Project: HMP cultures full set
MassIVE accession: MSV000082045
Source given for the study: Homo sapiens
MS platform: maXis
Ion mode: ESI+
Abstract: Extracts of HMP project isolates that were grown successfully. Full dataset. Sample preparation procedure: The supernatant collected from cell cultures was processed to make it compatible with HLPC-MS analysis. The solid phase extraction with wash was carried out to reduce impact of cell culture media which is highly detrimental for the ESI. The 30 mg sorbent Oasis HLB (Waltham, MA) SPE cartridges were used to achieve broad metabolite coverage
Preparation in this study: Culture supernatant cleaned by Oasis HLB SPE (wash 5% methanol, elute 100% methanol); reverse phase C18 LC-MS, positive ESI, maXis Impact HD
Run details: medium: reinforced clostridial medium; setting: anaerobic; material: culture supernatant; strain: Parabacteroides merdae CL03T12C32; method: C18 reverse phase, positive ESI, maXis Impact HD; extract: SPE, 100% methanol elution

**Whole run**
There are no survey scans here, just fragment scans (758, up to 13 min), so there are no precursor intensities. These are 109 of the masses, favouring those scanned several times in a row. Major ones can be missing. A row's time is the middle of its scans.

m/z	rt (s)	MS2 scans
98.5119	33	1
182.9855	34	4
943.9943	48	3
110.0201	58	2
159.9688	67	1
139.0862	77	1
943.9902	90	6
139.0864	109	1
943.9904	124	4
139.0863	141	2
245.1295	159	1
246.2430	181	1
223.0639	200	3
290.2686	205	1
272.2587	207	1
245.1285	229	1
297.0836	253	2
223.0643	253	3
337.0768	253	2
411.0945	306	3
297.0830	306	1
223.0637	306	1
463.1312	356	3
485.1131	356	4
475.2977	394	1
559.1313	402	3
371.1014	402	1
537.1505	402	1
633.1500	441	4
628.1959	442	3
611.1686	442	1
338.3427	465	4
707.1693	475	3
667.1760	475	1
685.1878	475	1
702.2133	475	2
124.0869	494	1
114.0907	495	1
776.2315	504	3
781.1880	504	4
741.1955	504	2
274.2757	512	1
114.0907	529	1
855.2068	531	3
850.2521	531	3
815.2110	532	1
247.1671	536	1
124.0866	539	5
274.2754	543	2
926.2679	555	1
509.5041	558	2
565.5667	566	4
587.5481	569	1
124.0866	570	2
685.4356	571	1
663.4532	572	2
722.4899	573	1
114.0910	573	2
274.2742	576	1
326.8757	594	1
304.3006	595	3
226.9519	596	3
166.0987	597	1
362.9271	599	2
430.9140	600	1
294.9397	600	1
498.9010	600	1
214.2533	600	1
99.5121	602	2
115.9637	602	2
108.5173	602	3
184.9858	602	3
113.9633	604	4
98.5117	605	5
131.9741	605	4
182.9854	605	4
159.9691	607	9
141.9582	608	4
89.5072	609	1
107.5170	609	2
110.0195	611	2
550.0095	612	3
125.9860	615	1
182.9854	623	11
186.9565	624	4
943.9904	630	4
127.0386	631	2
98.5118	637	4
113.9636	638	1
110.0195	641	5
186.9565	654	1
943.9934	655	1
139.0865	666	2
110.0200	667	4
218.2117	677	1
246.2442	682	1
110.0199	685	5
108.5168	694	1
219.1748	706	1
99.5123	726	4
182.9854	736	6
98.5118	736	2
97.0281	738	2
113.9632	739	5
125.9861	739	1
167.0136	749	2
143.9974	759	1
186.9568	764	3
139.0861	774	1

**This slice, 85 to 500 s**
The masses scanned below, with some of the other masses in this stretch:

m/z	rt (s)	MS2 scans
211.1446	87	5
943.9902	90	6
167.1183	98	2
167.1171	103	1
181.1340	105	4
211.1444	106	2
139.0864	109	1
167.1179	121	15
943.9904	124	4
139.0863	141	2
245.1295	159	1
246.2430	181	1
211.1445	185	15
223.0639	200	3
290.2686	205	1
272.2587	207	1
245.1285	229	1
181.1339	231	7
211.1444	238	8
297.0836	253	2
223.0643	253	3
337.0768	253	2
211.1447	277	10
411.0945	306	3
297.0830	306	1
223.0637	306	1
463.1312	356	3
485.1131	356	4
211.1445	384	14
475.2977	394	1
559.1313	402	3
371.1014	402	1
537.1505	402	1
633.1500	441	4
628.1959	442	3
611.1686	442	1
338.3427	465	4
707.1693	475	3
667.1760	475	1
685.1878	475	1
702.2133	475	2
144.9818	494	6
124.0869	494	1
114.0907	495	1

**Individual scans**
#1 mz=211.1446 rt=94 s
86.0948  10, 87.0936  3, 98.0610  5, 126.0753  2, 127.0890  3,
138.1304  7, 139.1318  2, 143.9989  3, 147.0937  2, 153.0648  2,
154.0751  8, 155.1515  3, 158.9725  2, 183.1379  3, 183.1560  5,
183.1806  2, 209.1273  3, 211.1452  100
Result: Ion formula probably C11H19N2O2+.

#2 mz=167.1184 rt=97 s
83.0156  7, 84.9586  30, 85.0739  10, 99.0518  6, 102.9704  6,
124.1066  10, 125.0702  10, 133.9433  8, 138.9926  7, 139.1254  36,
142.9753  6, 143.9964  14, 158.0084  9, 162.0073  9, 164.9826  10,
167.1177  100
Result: Ion formula probably C9H15N2O+. This scan alone may not settle the call.

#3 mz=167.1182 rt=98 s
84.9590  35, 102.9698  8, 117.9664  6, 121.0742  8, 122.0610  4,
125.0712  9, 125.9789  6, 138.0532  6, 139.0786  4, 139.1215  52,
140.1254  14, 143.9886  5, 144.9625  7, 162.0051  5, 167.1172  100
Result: Ion formula probably C9H15N2O+. This scan alone may not settle the call.

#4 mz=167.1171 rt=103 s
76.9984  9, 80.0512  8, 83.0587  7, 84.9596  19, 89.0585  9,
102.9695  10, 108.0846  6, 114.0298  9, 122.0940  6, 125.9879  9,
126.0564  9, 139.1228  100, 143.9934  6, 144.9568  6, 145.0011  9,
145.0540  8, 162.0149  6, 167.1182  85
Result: Ion formula probably C9H15N2O+. This scan alone may not settle the call. Confidence 0.72.
Peaks: 139.1228 C8H15N2+ (CO lost); 167.1182 C9H15N2O+ (precursor)

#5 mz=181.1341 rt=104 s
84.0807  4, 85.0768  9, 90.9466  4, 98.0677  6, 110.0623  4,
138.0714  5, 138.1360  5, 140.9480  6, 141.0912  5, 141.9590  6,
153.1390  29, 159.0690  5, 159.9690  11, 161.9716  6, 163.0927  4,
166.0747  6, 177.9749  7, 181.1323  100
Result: Ion formula probably C10H17N2O+.

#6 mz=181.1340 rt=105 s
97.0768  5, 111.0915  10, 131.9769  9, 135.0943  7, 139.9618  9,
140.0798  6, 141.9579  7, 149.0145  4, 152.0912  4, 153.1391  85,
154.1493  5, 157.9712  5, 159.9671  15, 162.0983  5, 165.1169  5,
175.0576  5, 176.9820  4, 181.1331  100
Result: Ion C10H17N2O+, likely [M+H]+ of C10H16N2O; structure open. Confidence 0.81.
Peaks: 97.0768 C5H9N2+ (C5H8O lost); 111.0915 C6H11N2+ (C4H6O lost); 153.1391 C9H17N2+ (CO lost); 181.1331 C10H17N2O+ (precursor)

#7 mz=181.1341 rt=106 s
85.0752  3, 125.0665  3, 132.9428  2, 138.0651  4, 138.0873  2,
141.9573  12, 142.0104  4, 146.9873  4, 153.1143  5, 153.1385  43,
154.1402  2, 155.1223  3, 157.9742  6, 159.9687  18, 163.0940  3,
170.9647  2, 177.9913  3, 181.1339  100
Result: Ion formula probably C10H17N2O+. Confidence 0.57.
Peaks: 85.0752 C4H9N2+ (C6H8O lost); 153.1385 C9H17N2+ (CO lost); 181.1339 C10H17N2O+ (precursor)

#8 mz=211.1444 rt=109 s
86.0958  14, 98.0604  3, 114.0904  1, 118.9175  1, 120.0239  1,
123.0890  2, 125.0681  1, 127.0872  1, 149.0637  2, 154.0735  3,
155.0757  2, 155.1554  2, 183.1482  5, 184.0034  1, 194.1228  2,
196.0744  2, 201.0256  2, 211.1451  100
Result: Tentatively Cyclo(proline-leucine), CC(C)CC1NC(=O)C2CCCN2C1=O or a related isomer (C11H18N2O2, [M+H]+). Confidence 0.52. Class: Carboxylic acids and derivatives.
Peaks: 86.0958 C5H12N+ (C6H7NO2 lost); 98.0604 C5H8NO+ (C6H11NO lost); 114.0904 C6H12NO+ (C5H7NO lost); 127.0872 C6H11N2O+ (C5H8O lost); 154.0735 C7H10N2O2+•; 183.1482 C10H19N2O+ (CO lost); 211.1451 C11H19N2O2+ (precursor)
Candidates for C11H18N2O2 [M+H]+, with the chance of each: Cyclo(proline-leucine), CC(C)CC1NC(=O)C2CCCN2C1=O (32%); CCCCC1NC(=O)C2CCCN2C1=O (7%); something else (61%)

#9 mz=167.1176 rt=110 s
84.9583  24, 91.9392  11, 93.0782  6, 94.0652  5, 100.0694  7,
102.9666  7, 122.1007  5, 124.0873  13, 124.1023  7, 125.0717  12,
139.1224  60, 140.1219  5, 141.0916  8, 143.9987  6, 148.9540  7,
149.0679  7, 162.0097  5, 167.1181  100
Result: Ion C9H15N2O+, likely [M+H]+ of C9H14N2O; structure open. Confidence 0.74.
Peaks: 94.0652 C6H8N+ (C3H7NO lost); 125.0717 C6H9N2O+ (C3H6 lost); 139.1224 C8H15N2+ (CO lost); 167.1181 C9H15N2O+ (precursor)
Candidates for C9H14N2O [M+H]+, with the chance of each: 6-methyl-4,4a,5,6,7,8-hexahydro-2H-cinnolin-3-one, CC1CCC2=NNC(=O)CC2C1 (4%); 3-(diethylamino)-4-ethynylazetidin-2-one, C#CC1NC(=O)C1N(CC)CC (4%); spiro[1-azabicyclo[2.2.1]heptane-7,3'-pyrrolidine]-2'-one, O=C1NCCC12C1CCN2CC1 (3%); something else (89%)

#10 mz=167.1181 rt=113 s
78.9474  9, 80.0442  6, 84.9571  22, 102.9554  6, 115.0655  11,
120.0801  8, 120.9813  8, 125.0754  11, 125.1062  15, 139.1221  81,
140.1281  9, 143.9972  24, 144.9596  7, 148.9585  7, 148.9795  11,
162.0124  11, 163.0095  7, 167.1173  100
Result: Ion formula probably C9H15N2O+.

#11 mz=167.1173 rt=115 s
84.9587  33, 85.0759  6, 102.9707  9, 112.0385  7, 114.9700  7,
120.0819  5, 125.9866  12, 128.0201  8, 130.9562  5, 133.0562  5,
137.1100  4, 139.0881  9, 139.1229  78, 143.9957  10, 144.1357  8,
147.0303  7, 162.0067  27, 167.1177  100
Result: Ion formula probably C9H15N2O+. This scan alone may not settle the call.

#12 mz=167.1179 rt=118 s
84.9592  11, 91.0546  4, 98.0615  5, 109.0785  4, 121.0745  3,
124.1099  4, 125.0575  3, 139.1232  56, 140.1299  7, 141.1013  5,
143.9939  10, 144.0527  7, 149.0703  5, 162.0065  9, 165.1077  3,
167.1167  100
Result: Ion formula probably C9H15N2O+. Confidence 0.62.
Peaks: 91.0546 C7H7+ (C2H8N2O lost); 121.0745 C7H9N2+ (C2H6O lost); 139.1232 C8H15N2+ (CO lost); 141.1013 C7H13N2O+ (C2H2 lost); 167.1167 C9H15N2O+ (precursor)

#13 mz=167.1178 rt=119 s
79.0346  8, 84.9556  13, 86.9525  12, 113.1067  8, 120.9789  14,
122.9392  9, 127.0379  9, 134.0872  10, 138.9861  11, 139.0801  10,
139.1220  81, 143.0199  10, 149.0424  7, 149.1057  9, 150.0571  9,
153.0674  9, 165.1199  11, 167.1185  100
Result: Ion C9H15N2O+, likely [M+H]+ of C9H14N2O; structure open.

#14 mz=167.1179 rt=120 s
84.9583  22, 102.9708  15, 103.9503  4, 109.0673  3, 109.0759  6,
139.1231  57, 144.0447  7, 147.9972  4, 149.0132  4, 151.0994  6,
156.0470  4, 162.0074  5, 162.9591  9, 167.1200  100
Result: Losses from the precursor: CO to 139.1231.

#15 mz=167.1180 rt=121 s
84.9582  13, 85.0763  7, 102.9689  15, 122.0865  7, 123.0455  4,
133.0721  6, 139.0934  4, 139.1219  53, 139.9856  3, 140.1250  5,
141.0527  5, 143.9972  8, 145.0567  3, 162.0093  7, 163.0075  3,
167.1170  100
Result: Ion formula probably C9H15N2O+.

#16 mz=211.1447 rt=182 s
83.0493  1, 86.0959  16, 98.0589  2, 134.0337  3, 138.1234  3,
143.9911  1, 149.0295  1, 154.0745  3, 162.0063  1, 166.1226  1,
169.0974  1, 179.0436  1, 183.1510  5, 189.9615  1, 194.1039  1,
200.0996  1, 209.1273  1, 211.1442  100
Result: Composition C11H19N2O2+; not identified further. Confidence 0.98. Class: Carboxylic acids and derivatives.
Peaks: 83.0493 C5H7O+ (C6H12N2O lost); 86.0959 C5H12N+ (C6H7NO2 lost); 98.0589 C5H8NO+ (C6H11NO lost); 166.1226 C10H16NO+ (CH3NO lost); 169.0974 C8H13N2O2+ (C3H6 lost); 211.1442 C11H19N2O2+ (precursor)
Candidates for C11H18N2O2 [M+H]+, with the chance of each: Cyclo(proline-leucine), CC(C)CC1NC(=O)C2CCCN2C1=O (10%); CCCCC1NC(=O)C2CCCN2C1=O (5%); something else (85%)

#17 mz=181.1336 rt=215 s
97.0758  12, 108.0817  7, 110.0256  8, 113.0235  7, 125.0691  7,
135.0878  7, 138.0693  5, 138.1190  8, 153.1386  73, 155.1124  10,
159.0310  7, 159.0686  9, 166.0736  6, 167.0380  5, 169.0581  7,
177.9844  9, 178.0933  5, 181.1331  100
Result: Ion C10H17N2O+, likely [M+H]+ of C10H16N2O; structure open. Confidence 0.92.
Peaks: 97.0758 C5H9N2+ (C5H8O lost); 108.0817 C7H10N+ (C3H7NO lost); 153.1386 C9H17N2+ (CO lost); 181.1331 C10H17N2O+ (precursor)

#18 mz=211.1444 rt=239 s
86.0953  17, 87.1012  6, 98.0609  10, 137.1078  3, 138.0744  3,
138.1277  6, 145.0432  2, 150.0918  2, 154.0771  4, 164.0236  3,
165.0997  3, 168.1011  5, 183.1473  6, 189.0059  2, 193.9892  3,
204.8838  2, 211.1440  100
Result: Composition C11H19N2O2+; not identified further. Confidence 0.95.
Peaks: 86.0953 C5H12N+ (C6H7NO2 lost); 98.0609 C5H8NO+ (C6H11NO lost); 137.1078 C8H13N2+ (C3H6O2 lost); 138.1277 C9H16N+ (C2H3NO2 lost); 150.0918 C9H12NO+ (C2H7NO lost); 168.1011 C9H14NO2+ (C2H5N lost); 183.1473 C10H19N2O+ (CO lost); 211.1440 C11H19N2O2+ (precursor)
Candidates for C11H18N2O2 [M+H]+, with the chance of each: Cyclo(proline-leucine), CC(C)CC1NC(=O)C2CCCN2C1=O (9%); CCCCC1NC(=O)C2CCCN2C1=O (4%); something else (87%)

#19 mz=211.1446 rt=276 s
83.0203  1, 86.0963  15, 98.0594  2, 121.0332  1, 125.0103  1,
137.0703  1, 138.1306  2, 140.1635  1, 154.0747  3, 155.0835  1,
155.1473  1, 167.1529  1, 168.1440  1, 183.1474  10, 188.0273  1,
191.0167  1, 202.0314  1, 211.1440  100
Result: Composition C11H19N2O2+; not identified further. Confidence 1.00. Class: Carboxylic acids and derivatives.
Peaks: 86.0963 C5H12N+ (C6H7NO2 lost); 98.0594 C5H8NO+ (C6H11NO lost); 137.0703 C7H9N2O+ (C4H10O lost); 167.1529 C10H19N2+ (CO2 lost); 183.1474 C10H19N2O+ (CO lost); 211.1440 C11H19N2O2+ (precursor)
Candidates for C11H18N2O2 [M+H]+, with the chance of each: Cyclo(proline-leucine), CC(C)CC1NC(=O)C2CCCN2C1=O (12%); something else (88%)

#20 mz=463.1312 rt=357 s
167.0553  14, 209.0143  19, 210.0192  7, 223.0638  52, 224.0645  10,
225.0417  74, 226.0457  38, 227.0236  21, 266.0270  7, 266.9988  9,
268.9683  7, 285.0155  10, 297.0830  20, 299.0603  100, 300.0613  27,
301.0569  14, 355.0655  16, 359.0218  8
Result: Likely siloxane background ion. Confidence 0.92.

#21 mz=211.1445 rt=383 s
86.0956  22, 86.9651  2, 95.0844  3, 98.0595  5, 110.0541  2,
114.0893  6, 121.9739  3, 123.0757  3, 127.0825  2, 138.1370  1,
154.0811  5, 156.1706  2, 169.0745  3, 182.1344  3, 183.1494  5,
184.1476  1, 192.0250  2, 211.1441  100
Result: Composition C11H19N2O2+; not identified further. Confidence 0.94.
Peaks: 86.0956 C5H12N+ (C6H7NO2 lost); 95.0844 C7H11+ (C4H8N2O2 lost); 98.0595 C5H8NO+ (C6H11NO lost); 183.1494 C10H19N2O+ (CO lost); 211.1441 C11H19N2O2+ (precursor)
Candidates for C11H18N2O2 [M+H]+, with the chance of each: Cyclo(proline-leucine), CC(C)CC1NC(=O)C2CCCN2C1=O (10%); CCCCC1NC(=O)C2CCCN2C1=O (8%); something else (82%)

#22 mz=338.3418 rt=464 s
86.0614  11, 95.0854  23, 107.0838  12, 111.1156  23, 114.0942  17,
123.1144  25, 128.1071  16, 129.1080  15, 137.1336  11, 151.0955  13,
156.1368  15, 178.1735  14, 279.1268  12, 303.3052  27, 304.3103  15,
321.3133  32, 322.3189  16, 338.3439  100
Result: Losses from the precursor: NH3 to 321.3133, H2O + NH3 to 303.3052.

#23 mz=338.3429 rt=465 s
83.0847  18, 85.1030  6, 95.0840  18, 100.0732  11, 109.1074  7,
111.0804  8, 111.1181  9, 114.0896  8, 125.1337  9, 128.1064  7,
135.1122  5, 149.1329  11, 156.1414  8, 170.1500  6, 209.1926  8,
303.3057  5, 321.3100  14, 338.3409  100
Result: Likely the lipid FA 22:1 amide (C22H43NO, [M+H]+).

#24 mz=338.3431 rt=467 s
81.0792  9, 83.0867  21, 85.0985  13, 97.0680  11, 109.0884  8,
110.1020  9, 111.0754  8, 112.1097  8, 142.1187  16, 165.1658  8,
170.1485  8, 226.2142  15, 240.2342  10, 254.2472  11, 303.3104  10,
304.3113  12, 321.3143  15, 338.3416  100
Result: Ion formula probably C22H44NO+.

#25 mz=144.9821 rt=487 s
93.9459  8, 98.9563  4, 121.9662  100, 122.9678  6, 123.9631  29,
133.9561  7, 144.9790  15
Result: Likely inorganic or metal-containing ion. Confidence 0.80.

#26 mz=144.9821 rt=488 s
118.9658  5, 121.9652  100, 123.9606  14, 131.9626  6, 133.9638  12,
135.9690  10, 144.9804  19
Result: Likely inorganic or metal-containing ion. Confidence 0.80.

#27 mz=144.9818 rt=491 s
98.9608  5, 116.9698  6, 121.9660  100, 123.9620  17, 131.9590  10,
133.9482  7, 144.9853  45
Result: Likely inorganic or metal-containing ion. Confidence 0.80.

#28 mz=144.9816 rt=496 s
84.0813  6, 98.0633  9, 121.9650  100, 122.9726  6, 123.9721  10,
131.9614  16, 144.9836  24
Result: Likely inorganic or metal-containing ion. Confidence 0.80.

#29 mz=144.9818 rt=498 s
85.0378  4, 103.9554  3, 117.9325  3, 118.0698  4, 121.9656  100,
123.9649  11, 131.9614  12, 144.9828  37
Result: Likely inorganic or metal-containing ion. Confidence 0.80.

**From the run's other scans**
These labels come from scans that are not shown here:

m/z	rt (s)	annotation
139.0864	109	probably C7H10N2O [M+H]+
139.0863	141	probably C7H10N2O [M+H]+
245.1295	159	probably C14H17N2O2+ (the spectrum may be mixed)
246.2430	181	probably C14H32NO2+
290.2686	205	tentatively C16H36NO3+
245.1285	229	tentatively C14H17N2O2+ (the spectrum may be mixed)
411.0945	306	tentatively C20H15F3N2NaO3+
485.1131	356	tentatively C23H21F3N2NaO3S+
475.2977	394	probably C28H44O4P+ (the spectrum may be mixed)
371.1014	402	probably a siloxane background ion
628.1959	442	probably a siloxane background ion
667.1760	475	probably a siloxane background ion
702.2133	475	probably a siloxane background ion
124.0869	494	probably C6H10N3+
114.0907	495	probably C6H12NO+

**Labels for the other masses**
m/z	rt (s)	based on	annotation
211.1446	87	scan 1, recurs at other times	tentatively C11H19N2O2+ (perhaps background, or a peak's tail)
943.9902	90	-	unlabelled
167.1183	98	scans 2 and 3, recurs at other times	tentatively C9H15N2O+ (perhaps background, or a peak's tail)
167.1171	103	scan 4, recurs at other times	tentatively C9H15N2O+ (perhaps background, or a peak's tail)
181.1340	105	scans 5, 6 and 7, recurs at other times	probably C10H16N2O [M+H]+ (perhaps background, or a peak's tail)
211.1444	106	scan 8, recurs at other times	tentatively Cyclo(proline-leucine) or an isomer, C11H18N2O2 [M+H]+ (perhaps background, or a peak's tail)
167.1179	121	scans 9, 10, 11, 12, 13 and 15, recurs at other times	probably C9H14N2O [M+H]+ (perhaps background, or a peak's tail)
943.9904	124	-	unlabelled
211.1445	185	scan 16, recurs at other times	C11H19N2O2+ (perhaps background, or a peak's tail)
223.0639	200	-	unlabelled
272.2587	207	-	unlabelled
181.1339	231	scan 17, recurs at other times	probably C10H16N2O [M+H]+ (perhaps background, or a peak's tail)
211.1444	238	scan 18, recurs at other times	C11H19N2O2+ (perhaps background, or a peak's tail)
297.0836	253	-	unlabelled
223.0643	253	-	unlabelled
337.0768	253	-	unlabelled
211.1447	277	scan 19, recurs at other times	C11H19N2O2+ (perhaps background, or a peak's tail)
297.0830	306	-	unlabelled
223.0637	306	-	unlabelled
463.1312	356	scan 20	probably a siloxane background ion
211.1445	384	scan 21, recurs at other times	C11H19N2O2+ (perhaps background, or a peak's tail)
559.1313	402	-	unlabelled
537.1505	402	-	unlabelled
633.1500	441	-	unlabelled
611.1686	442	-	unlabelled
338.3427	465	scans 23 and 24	likely FA 22:1 amide, C22H43NO [M+H]+, usually a lab contaminant
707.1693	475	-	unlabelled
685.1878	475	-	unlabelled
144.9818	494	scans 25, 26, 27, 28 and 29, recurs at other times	probably an inorganic or metal-containing ion (perhaps background, or a peak's tail)